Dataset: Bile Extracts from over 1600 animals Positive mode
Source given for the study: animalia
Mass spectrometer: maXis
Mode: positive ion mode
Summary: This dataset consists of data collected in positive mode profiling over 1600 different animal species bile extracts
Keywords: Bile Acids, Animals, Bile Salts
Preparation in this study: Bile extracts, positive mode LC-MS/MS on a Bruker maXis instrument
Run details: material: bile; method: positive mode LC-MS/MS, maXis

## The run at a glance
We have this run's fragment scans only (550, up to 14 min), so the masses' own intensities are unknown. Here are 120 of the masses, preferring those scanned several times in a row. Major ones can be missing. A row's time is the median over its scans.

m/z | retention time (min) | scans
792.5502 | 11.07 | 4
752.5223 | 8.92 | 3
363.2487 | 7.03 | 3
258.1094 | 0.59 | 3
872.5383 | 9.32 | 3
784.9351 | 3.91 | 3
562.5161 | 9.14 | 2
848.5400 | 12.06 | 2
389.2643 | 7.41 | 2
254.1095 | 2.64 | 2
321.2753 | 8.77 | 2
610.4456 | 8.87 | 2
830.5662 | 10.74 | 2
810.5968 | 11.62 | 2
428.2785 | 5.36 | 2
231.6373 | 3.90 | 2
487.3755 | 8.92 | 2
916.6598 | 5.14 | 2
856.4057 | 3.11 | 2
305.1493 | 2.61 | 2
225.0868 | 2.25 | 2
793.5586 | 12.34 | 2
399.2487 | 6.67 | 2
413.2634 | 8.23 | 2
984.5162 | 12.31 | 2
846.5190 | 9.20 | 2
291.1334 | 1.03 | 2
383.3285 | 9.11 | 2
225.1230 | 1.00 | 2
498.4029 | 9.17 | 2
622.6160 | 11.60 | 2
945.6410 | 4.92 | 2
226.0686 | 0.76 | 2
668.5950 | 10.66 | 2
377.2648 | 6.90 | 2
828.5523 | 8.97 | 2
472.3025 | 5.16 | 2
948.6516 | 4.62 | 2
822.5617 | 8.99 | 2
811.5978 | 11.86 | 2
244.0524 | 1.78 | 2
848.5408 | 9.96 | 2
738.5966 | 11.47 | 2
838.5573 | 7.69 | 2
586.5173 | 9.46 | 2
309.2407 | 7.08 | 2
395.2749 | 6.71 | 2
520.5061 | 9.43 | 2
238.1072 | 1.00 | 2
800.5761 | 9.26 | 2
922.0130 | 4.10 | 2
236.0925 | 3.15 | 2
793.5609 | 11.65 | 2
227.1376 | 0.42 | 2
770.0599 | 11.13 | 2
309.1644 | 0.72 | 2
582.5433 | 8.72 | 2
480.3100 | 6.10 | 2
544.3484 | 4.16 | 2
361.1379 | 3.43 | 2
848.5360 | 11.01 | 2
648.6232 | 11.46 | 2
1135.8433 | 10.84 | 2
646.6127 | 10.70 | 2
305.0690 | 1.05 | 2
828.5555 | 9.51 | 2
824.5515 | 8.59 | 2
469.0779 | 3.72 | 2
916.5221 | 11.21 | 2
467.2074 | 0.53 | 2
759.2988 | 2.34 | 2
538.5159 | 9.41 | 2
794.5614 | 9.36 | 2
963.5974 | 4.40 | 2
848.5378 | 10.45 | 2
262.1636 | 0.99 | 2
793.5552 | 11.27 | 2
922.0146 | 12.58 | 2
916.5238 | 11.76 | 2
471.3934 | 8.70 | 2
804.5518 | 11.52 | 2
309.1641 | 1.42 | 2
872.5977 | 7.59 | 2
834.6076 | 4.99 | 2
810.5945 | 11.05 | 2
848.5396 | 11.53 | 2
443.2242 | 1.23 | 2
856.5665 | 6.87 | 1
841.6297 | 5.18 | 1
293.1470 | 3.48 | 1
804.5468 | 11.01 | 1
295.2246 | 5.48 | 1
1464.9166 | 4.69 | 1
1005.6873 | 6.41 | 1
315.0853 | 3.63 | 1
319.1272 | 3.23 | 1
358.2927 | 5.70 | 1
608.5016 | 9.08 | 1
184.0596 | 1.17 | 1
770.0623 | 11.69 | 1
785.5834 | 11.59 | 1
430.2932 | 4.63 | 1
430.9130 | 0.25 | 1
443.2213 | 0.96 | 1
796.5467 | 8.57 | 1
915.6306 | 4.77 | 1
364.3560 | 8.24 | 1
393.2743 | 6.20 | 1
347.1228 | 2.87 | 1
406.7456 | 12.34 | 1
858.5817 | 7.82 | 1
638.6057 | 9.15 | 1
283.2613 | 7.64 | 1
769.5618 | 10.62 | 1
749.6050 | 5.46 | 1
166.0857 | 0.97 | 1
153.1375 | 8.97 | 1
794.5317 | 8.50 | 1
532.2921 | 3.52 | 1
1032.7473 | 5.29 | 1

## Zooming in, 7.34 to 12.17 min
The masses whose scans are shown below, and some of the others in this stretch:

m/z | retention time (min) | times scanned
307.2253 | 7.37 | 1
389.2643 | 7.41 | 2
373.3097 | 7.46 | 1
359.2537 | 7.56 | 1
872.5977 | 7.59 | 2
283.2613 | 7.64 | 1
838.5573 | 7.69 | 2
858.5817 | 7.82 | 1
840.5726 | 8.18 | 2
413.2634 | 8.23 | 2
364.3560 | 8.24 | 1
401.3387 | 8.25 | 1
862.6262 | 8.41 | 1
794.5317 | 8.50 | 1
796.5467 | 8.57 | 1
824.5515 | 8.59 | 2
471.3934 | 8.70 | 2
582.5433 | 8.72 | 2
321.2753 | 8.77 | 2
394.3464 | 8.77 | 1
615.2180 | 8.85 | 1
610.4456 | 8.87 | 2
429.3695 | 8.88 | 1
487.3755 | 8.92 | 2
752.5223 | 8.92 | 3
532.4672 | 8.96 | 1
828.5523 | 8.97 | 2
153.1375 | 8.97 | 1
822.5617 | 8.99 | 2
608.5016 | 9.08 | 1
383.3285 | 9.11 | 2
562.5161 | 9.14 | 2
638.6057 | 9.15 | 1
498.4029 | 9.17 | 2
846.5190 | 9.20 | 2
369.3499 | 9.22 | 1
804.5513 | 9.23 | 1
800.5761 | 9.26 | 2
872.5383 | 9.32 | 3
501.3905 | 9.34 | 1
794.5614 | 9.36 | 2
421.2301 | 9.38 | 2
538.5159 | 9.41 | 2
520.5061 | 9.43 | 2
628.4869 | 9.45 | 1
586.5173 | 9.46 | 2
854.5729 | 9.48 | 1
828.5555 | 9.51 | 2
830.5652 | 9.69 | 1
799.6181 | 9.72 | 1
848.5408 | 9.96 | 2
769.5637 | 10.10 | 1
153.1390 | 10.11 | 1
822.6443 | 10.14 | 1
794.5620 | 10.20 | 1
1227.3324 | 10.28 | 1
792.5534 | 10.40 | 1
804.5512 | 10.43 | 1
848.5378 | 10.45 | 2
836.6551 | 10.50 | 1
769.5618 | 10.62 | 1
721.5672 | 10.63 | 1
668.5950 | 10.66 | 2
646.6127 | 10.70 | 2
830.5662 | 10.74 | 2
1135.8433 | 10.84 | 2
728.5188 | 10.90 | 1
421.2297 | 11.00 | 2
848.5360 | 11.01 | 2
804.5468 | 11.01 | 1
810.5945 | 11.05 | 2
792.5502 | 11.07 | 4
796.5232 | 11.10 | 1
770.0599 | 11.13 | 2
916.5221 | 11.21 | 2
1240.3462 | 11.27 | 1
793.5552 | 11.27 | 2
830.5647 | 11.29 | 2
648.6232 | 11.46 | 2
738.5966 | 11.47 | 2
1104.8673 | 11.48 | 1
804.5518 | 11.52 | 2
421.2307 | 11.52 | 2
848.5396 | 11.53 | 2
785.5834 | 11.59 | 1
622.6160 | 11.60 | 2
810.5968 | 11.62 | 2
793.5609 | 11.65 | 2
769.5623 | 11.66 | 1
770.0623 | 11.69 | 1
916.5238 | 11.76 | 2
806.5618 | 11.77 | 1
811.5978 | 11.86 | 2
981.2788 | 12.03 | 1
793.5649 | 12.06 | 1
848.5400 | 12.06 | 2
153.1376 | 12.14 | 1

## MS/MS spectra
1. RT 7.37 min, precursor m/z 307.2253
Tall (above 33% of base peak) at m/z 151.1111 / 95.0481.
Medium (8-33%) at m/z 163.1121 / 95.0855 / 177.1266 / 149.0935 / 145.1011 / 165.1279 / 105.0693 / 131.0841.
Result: C19H31O3+; most likely C19H30O3 as [M+H]+. No structure assigned. Estimated probability 0.72.
Ranked candidates for C19H30O3 [M+H]+: CCC=CCC1C(=O)C=CC1CCCCCCCC(=O)OC 0.14 | methyl 9-(5-pentylfuran-2-yl)non-8-enoate, CCCCCc1ccc(C=CCCCCCCC(=O)OC)o1 0.08 | not listed 0.78
Peak formulas, by exact mass: 95.0481 C6H7O+ | 95.0855 C7H11+ | 105.0693 C8H9+ | 131.0841 C10H11+ | 145.1011 C11H13+ | 151.1111 C10H15O+ | 163.1121 C11H15O+ | 165.1279 C11H17O+ | 177.1266 C12H17O+

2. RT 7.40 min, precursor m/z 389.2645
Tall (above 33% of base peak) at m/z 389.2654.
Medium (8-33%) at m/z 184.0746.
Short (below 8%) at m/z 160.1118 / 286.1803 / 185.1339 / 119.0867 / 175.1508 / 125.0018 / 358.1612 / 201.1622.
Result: Small ions: 160.1118 C11H14N+. No confident formula. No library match.

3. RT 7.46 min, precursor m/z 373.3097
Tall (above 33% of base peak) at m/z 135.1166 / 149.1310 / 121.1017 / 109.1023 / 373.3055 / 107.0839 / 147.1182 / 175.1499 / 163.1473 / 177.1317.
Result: Tentative composition C25H41O2+. This spectrum alone may not be enough to confirm it.

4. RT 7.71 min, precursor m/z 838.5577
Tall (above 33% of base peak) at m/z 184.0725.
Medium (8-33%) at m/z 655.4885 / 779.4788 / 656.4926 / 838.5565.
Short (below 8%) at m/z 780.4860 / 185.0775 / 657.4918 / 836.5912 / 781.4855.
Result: Tentative composition C46H81NO10P+. Estimated probability 0.74. Class: Glycerophospholipids. A better scan would help confirm this.
Peak formulas, by exact mass: 779.4788 C43H72O10P+ | 838.5565 C46H81NO10P+ (precursor)

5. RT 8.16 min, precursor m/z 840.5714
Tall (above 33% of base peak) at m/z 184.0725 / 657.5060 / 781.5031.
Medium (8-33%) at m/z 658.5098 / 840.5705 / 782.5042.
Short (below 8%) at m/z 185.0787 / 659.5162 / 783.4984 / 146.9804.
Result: The ion is C44H84NNaO10P+. Estimated probability 0.93. Class: Glycerophospholipids.
Peak formulas, by exact mass: 146.9804 C2H5NaO4P+ | 840.5705 C44H84NNaO10P+ (precursor)

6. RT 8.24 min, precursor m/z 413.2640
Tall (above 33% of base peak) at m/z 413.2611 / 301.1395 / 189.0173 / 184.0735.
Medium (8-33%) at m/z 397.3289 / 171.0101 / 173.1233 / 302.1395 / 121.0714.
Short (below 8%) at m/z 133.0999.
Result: No confident formula. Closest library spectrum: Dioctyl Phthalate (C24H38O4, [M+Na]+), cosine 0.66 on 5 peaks; too weak to name it.

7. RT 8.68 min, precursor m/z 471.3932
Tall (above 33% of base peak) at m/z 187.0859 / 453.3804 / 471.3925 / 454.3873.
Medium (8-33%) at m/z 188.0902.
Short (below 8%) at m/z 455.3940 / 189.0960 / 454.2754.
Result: C30H51N2O2+; most likely C30H50N2O2 as [M+H]+. No structure assigned. Estimated probability 0.79.
Peak formulas, by exact mass: 187.0859 C11H11N2O+ | 453.3804 C30H49N2O+ | 454.3873 C30H50N2O+• | 471.3925 C30H51N2O2+ (precursor)

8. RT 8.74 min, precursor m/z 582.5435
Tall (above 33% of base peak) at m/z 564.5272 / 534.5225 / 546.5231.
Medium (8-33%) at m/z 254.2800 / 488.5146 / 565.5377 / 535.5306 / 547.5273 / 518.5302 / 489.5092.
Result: C36H72NO4+; most likely C36H71NO4 as [M+H]+. No structure assigned. Estimated probability 0.95.
Peak formulas, by exact mass: 488.5146 C34H66N+ | 518.5302 C35H68NO+ | 534.5225 C35H68NO2+ | 546.5231 C36H68NO2+

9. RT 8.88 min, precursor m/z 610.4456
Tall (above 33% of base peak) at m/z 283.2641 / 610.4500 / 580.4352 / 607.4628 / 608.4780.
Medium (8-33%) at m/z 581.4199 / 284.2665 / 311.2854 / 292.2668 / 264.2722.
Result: Neutral losses: CH2O to 580.4352. No confident formula. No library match.

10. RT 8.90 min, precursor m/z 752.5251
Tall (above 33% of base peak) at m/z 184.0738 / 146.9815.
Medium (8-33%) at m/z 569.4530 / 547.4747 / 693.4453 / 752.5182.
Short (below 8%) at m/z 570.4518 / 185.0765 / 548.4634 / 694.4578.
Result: Tentative composition C42H75NO8P+. Estimated probability 0.50.
Peak formulas, by exact mass: 547.4747 C38H61NO+• | 548.4634 C34H62NO4+ | 570.4518 C36H60NO4+ | 693.4453 C39H66O8P+ | 752.5182 C42H75NO8P+ (precursor)

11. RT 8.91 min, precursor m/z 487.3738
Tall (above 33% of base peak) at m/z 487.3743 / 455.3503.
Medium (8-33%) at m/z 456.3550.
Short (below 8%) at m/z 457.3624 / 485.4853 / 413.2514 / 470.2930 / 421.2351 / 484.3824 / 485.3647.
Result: Tentative composition C31H51O4+. A better scan would help confirm this. Estimated probability 0.76.
Peak formulas, by exact mass: 455.3503 C30H47O3+ | 487.3743 C31H51O4+ (precursor)

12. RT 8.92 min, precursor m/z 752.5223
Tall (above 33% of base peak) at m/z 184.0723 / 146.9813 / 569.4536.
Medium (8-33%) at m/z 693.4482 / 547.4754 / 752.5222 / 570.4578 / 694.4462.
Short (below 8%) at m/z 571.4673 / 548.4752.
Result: Tentative composition C42H75NO8P+. Estimated probability 0.50.
Peak formulas, by exact mass: 548.4752 C31H67NO4P+ | 571.4673 C37H63O4+ | 693.4482 C39H66O8P+ | 694.4462 C38H65NO8P+ | 752.5222 C42H75NO8P+ (precursor)

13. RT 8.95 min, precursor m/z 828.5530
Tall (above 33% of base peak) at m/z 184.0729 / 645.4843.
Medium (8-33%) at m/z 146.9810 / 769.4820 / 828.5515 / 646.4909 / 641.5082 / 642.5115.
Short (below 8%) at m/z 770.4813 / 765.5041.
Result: Tentative composition C46H80NNaO8P+. Estimated probability 0.89. Class: Glycerophospholipids.
Peak formulas, by exact mass: 146.9810 C2H5NaO4P+ | 828.5515 C46H80NNaO8P+ (precursor)

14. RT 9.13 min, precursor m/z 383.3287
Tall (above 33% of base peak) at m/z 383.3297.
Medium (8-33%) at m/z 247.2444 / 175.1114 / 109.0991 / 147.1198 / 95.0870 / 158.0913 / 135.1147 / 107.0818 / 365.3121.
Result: Tentative composition C27H43O+.

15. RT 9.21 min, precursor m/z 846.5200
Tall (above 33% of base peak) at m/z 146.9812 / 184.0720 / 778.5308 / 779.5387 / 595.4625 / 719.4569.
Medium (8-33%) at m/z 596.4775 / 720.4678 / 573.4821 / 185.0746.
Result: Tentative composition C45H78NNaO10P+. This ion alone may not settle the call. Estimated probability 0.57.
Peak formulas, by exact mass: 146.9812 C2H5NaO4P+ | 719.4569 C39H69NaO8P+ | 779.5387 C44H78NO8P+•

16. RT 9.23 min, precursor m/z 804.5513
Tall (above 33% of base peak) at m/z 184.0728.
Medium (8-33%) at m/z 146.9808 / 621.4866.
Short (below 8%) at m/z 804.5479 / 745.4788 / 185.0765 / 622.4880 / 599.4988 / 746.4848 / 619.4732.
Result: Lipid PC 38:7 (C46H78NO8P, [M+H]+); chains and positions are not fixed. Estimated probability 0.94.
Peak formulas, by exact mass: 599.4988 C39H67O4+ | 745.4788 C43H70O8P+ | 804.5479 C46H79NO8P+ (precursor)

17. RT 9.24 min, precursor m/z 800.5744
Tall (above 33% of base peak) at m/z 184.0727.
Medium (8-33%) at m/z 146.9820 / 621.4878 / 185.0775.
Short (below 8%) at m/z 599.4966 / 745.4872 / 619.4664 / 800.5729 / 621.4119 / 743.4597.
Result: A weak lead: PC 36:3;O, C44H82NO9P, [M+H]+. Estimated probability 0.56.

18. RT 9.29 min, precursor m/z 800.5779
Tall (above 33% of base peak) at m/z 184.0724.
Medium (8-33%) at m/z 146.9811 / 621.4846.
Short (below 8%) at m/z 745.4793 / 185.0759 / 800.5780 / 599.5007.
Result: A weak lead: PC 36:3;O, C44H82NO9P, [M+H]+. Estimated probability 0.57.

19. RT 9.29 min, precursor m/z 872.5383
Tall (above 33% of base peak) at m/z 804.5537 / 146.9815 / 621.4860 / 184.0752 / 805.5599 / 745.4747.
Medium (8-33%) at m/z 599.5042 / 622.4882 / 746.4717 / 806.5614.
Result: Tentative composition C47H80NNaO10P+. This ion alone may not settle the call. Estimated probability 0.82.
Peak formulas, by exact mass: 146.9815 C2H5NaO4P+

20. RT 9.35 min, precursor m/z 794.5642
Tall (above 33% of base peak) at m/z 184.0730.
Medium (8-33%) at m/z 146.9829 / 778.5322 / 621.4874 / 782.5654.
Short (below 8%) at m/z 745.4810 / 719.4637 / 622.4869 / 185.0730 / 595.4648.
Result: C45H81NO8P+; most likely C45H80NO8P as [M+H]+. No structure assigned. Estimated probability 0.89. Class: Glycerophospholipids.
Peak formulas, by exact mass: 146.9829 C4H4O4P+ | 595.4648 C32H68O7P+ | 778.5322 C44H77NO8P+

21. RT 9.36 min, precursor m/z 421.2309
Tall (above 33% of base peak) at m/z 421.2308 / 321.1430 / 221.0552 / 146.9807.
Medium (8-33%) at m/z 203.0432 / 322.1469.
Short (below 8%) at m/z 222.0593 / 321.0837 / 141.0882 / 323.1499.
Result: C18H39NaO7P+; most likely C18H39O7P as [M+Na]+. No structure assigned. Estimated probability 0.98. Class: Organic phosphoric acids and derivatives.
Ranked candidates for C18H39O7P [M+Na]+: Tri(butoxyethyl)phosphate, CCCCOCCOP(=O)(OCCOCCCC)OCCOCCCC 0.17 | not listed 0.83
Peak formulas, by exact mass: 146.9807 C2H5NaO4P+ | 203.0432 C6H13NaO4P+ | 321.1430 C12H27NaO6P+ | 421.2308 C18H39NaO7P+ (precursor)

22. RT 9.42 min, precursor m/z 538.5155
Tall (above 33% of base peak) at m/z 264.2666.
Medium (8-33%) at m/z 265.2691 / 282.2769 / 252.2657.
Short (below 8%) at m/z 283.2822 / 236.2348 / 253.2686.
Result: Lipid: Cer 18:1;O2/16:0 (C34H67NO3, [M+H]+).
Peak formulas, by exact mass: 264.2666 C18H34N+ | 282.2769 C18H36NO+

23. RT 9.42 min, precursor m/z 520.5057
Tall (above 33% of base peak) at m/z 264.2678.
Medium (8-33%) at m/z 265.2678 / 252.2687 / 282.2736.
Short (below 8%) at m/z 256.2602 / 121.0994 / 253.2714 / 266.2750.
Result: Level 3: Cer 18:1;O2/16:0 | C34H67NO3 | [M+H-H2O]+.
Peak formulas, by exact mass: 252.2687 C17H34N+ | 264.2678 C18H34N+

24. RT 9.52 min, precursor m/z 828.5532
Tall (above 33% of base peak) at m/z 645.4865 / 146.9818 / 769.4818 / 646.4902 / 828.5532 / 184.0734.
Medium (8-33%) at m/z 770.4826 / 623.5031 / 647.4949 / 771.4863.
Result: The ion is C46H80NNaO8P+. Estimated probability 0.98.
Peak formulas, by exact mass: 146.9818 C2H5NaO4P+ | 623.5031 C41H67O4+ | 828.5532 C46H80NNaO8P+ (precursor)

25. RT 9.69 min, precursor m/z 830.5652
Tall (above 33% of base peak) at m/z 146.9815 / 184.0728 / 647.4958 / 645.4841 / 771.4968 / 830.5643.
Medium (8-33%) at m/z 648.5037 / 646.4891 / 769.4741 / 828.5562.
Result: Lipid PC 38:5 (C46H82NO8P, [M+Na]+); chains and positions are not fixed. Estimated probability 0.92.
Peak formulas, by exact mass: 146.9815 C2H5NaO4P+ | 648.5037 C37H72NNaO4P+ | 830.5643 C46H82NNaO8P+ (precursor)

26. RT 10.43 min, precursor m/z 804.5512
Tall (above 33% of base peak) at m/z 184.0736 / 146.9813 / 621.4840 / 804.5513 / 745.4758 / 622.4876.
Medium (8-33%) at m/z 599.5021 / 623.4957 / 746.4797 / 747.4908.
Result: The ion is C44H80NNaO8P+. Estimated probability 0.98.
Peak formulas, by exact mass: 146.9813 C2H5NaO4P+ | 745.4758 C41H71NaO8P+ | 747.4908 C41H73NaO8P+ | 804.5513 C44H80NNaO8P+ (precursor)

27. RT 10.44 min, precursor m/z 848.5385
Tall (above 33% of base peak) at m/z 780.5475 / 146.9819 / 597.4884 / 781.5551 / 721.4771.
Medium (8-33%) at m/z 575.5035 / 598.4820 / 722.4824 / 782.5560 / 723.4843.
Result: Tentative composition C45H80NNaO10P+. This ion alone may not settle the call. Estimated probability 0.62.
Peak formulas, by exact mass: 146.9819 C2H5NaO4P+ | 575.5035 C37H67O4+ | 781.5551 C44H80NO8P+•

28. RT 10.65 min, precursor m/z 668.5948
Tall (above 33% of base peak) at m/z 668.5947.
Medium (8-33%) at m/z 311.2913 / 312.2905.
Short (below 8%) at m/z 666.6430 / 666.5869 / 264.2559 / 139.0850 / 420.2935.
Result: Likely inorganic or metal-containing ion. A better scan would help confirm this. Estimated probability 0.78.

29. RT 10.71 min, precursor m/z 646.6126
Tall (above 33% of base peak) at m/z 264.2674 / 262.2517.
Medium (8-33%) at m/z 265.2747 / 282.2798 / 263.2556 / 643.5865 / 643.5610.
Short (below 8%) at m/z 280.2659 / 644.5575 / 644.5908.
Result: [M+H]+ of Cer 42:3;O2, C42H79NO3 (rule-based lipid annotation).
Peak formulas, by exact mass: 262.2517 C18H32N+ | 264.2674 C18H34N+ | 282.2798 C18H36NO+

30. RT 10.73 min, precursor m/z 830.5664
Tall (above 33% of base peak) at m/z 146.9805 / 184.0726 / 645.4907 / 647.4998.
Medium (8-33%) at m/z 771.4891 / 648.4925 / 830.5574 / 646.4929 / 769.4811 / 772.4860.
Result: Likely the lipid PC 38:5 (C46H82NO8P, [M+Na]+). Estimated probability 0.89.
Peak formulas, by exact mass: 146.9805 C2H5NaO4P+ | 771.4891 C43H73NaO8P+ | 772.4860 C42H72NNaO8P+

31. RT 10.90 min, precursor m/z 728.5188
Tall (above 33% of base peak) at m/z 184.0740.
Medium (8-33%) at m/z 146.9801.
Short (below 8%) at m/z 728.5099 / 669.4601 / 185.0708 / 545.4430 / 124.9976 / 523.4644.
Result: C40H75NO8P+; most likely C40H74NO8P as [M+H]+. No structure assigned. Estimated probability 0.91.

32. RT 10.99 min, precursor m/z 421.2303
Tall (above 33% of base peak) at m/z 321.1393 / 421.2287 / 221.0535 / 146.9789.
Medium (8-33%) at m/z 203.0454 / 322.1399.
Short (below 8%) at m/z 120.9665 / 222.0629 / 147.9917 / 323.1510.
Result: Tentative composition C18H39NaO7P+. This spectrum alone may not be enough to confirm it.

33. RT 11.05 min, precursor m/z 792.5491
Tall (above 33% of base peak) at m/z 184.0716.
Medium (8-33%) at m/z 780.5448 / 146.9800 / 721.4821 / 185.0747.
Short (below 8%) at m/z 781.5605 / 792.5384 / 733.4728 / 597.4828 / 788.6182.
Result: Tentative composition C45H79NO8P+.
Peak formulas, by exact mass: 733.4728 C42H70O8P+

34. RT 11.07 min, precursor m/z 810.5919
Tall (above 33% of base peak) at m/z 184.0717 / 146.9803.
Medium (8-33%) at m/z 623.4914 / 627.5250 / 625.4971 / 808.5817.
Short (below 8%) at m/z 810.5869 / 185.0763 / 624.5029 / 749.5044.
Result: C46H85NO8P+; most likely C46H84NO8P as [M+H]+. No structure assigned. Estimated probability 0.92. Class: Glycerophospholipids.
Peak formulas, by exact mass: 625.4971 C37H70O5P+

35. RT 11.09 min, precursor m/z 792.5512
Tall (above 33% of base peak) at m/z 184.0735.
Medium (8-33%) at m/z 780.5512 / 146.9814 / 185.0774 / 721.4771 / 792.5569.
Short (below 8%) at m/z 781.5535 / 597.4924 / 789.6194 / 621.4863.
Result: Tentative composition C45H79NO8P+.
Peak formulas, by exact mass: 721.4771 C41H70O8P+ | 792.5569 C45H79NO8P+ (precursor)

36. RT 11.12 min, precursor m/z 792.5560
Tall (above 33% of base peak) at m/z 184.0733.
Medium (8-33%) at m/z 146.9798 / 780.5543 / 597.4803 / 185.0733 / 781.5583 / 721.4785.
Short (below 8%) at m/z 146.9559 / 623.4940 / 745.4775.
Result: Tentative composition C45H79NO8P+.
Peak formulas, by exact mass: 721.4785 C41H70O8P+

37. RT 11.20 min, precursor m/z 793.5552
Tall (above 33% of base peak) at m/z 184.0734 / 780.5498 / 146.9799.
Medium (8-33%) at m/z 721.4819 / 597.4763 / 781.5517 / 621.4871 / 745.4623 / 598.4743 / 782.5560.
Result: Tentative composition C45H79NO8P+.

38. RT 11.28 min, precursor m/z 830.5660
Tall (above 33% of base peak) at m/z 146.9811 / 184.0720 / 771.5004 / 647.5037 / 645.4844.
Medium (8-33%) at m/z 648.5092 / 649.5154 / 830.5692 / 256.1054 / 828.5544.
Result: Likely the lipid PC 38:5 (C46H82NO8P, [M+Na]+). Estimated probability 0.88.
Peak formulas, by exact mass: 146.9811 C2H5NaO4P+ | 256.1054 C10H20NNaO3P+ | 647.5037 C43H67O4+ | 830.5692 C46H82NNaO8P+ (precursor)

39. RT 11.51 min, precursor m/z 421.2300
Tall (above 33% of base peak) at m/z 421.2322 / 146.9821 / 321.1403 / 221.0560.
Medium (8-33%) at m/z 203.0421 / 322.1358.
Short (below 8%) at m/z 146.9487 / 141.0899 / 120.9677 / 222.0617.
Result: Tentative composition C18H39NaO7P+. This spectrum alone may not be enough to confirm it.

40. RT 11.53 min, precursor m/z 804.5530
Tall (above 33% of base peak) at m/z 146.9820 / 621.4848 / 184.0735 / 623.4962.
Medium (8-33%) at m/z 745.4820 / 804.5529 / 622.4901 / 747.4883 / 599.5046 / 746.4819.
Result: A weak lead: PC 36:4, C44H80NO8P, [M+Na]+. Estimated probability 0.59.
Peak formulas, by exact mass: 146.9820 C2H5NaO4P+ | 746.4819 C41H72NaO8P+• | 747.4883 C41H73NaO8P+ | 804.5529 C44H80NNaO8P+ (precursor)

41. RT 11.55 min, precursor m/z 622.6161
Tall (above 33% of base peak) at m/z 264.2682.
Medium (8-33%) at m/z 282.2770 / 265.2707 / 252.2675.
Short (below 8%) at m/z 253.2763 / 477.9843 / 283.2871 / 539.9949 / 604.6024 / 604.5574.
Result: C40H80NO3+; most likely C40H79NO3 as [M+H]+. No structure assigned. Estimated probability 0.95. Class: Sphingolipids.
Peak formulas, by exact mass: 252.2675 C17H34N+ | 264.2682 C18H34N+ | 282.2770 C18H36NO+

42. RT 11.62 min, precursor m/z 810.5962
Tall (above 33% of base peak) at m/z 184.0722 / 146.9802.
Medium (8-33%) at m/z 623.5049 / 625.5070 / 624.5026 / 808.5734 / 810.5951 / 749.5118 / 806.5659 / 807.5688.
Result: C46H85NO8P+; most likely C46H84NO8P as [M+H]+. No structure assigned. Estimated probability 0.90.
Peak formulas, by exact mass: 623.5049 C37H70NO4P+• | 625.5070 C40H67NO4+• | 810.5951 C46H85NO8P+ (precursor)

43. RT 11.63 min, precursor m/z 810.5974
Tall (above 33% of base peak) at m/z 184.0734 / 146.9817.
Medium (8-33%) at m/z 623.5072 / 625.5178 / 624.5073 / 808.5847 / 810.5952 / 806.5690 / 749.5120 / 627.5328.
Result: Likely the lipid PC 38:4 (C46H84NO8P, [M+H]+).

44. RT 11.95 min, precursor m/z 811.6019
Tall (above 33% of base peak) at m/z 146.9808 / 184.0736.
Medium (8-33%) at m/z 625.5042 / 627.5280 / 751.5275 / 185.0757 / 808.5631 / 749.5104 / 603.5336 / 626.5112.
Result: Tentative composition C46H85NO8P+. What was isolated is the M+1 isotope of that ion. Estimated probability 0.79.

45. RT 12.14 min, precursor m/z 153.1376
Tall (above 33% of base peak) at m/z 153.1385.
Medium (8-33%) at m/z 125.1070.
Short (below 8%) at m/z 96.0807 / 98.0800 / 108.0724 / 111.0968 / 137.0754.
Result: The ion is C9H17N2+. Estimated probability 1.00.
Peak formulas, by exact mass: 96.0807 C6H10N+ | 125.1070 C7H13N2+ | 153.1385 C9H17N2+ (precursor)

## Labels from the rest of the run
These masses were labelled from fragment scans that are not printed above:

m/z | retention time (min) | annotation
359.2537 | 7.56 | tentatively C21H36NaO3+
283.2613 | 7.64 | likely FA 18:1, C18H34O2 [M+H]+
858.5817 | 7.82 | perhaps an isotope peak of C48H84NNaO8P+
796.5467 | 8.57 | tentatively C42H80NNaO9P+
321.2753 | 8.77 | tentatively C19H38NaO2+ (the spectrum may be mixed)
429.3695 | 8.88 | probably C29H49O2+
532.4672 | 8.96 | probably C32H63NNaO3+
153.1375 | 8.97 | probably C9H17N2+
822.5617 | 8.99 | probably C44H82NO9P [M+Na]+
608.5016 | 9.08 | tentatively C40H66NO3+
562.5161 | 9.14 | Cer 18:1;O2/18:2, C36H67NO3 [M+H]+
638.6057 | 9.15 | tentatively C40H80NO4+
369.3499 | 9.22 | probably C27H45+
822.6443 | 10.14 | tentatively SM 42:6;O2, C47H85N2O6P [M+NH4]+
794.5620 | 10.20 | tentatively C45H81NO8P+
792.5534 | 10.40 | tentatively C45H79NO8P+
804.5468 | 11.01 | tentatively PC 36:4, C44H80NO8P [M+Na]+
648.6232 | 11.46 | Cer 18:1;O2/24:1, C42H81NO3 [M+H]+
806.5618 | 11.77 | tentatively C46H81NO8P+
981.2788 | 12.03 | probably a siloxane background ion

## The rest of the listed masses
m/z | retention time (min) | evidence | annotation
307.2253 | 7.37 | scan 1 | probably C19H30O3 [M+H]+
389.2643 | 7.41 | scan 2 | unlabelled
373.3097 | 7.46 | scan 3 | tentatively C25H41O2+
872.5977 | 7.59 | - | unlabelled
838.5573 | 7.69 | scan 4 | tentatively C46H81NO10P+
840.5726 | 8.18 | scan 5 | C44H84NNaO10P+
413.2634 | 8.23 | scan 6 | unlabelled
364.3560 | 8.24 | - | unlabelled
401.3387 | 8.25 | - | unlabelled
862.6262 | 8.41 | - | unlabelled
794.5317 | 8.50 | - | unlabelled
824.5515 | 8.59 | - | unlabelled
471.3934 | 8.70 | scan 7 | probably C30H50N2O2 [M+H]+
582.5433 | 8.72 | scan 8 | probably C36H71NO4 [M+H]+
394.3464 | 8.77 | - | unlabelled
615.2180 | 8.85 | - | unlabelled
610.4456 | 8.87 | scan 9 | unlabelled
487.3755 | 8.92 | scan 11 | tentatively C31H51O4+
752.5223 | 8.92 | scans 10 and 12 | tentatively C42H75NO8P+
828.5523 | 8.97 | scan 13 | tentatively C46H80NNaO8P+
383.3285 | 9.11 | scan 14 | tentatively C27H43O+
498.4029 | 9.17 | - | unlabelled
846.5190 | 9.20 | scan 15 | tentatively C45H78NNaO10P+
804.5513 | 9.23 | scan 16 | PC 38:7, C46H78NO8P [M+H]+
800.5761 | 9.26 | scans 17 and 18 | tentatively PC 36:3;O, C44H82NO9P [M+H]+
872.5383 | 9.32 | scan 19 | tentatively C47H80NNaO10P+
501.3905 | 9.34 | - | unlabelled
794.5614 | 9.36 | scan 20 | probably C45H80NO8P [M+H]+
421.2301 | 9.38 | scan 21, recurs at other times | probably C18H39O7P [M+Na]+ (perhaps background, or a peak's tail)
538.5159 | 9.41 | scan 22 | Cer 18:1;O2/16:0, C34H67NO3 [M+H]+
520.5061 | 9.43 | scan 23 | Cer 18:1;O2/16:0, C34H67NO3 [M+H-H2O]+
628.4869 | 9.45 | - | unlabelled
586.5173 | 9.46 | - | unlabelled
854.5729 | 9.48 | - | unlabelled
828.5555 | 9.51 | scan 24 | C46H80NNaO8P+
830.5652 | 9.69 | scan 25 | PC 38:5, C46H82NO8P [M+Na]+
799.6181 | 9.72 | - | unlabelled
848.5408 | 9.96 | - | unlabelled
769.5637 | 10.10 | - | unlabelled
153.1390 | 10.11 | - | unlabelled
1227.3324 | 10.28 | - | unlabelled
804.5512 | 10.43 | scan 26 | C44H80NNaO8P+
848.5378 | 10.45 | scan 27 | tentatively C45H80NNaO10P+
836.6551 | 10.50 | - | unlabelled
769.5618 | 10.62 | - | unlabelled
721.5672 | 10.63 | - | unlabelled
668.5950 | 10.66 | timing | probably [M+Na]+ of the molecule that gives 646.6127 (Cer 42:3;O2)
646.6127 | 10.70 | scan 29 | Cer 42:3;O2, C42H79NO3 [M+H]+
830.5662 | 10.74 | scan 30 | likely PC 38:5, C46H82NO8P [M+Na]+
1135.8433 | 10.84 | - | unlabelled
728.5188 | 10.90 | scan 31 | probably C40H74NO8P [M+H]+
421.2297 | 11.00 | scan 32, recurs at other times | tentatively C18H39NaO7P+ (perhaps background, or a peak's tail)
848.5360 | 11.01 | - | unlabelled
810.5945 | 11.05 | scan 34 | probably C46H84NO8P [M+H]+
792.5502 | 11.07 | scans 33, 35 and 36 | tentatively C45H79NO8P+
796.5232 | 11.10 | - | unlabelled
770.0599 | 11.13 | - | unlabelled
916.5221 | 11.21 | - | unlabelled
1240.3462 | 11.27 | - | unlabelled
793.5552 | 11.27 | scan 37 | perhaps an isotope peak of C45H79NO8P+
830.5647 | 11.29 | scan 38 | likely PC 38:5, C46H82NO8P [M+Na]+
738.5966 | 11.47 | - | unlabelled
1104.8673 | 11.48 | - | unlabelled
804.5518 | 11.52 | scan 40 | tentatively PC 36:4, C44H80NO8P [M+Na]+
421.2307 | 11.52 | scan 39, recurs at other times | tentatively C18H39NaO7P+ (perhaps background, or a peak's tail)
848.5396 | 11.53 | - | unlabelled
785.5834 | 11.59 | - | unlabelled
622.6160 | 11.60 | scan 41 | probably C40H79NO3 [M+H]+
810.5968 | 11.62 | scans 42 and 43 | likely PC 38:4, C46H84NO8P [M+H]+
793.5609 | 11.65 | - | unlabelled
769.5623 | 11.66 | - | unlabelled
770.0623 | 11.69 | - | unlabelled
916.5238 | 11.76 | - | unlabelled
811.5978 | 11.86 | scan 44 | perhaps an isotope peak of C46H85NO8P+
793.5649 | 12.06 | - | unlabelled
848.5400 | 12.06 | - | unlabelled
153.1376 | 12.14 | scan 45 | C9H17N2+

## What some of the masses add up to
- At 10.70 min, 2 masses probably come from one molecule, Cer 42:3;O2 (C42H79NO3): 646.6127 [M+H]+ and 668.5950 [M+Na]+.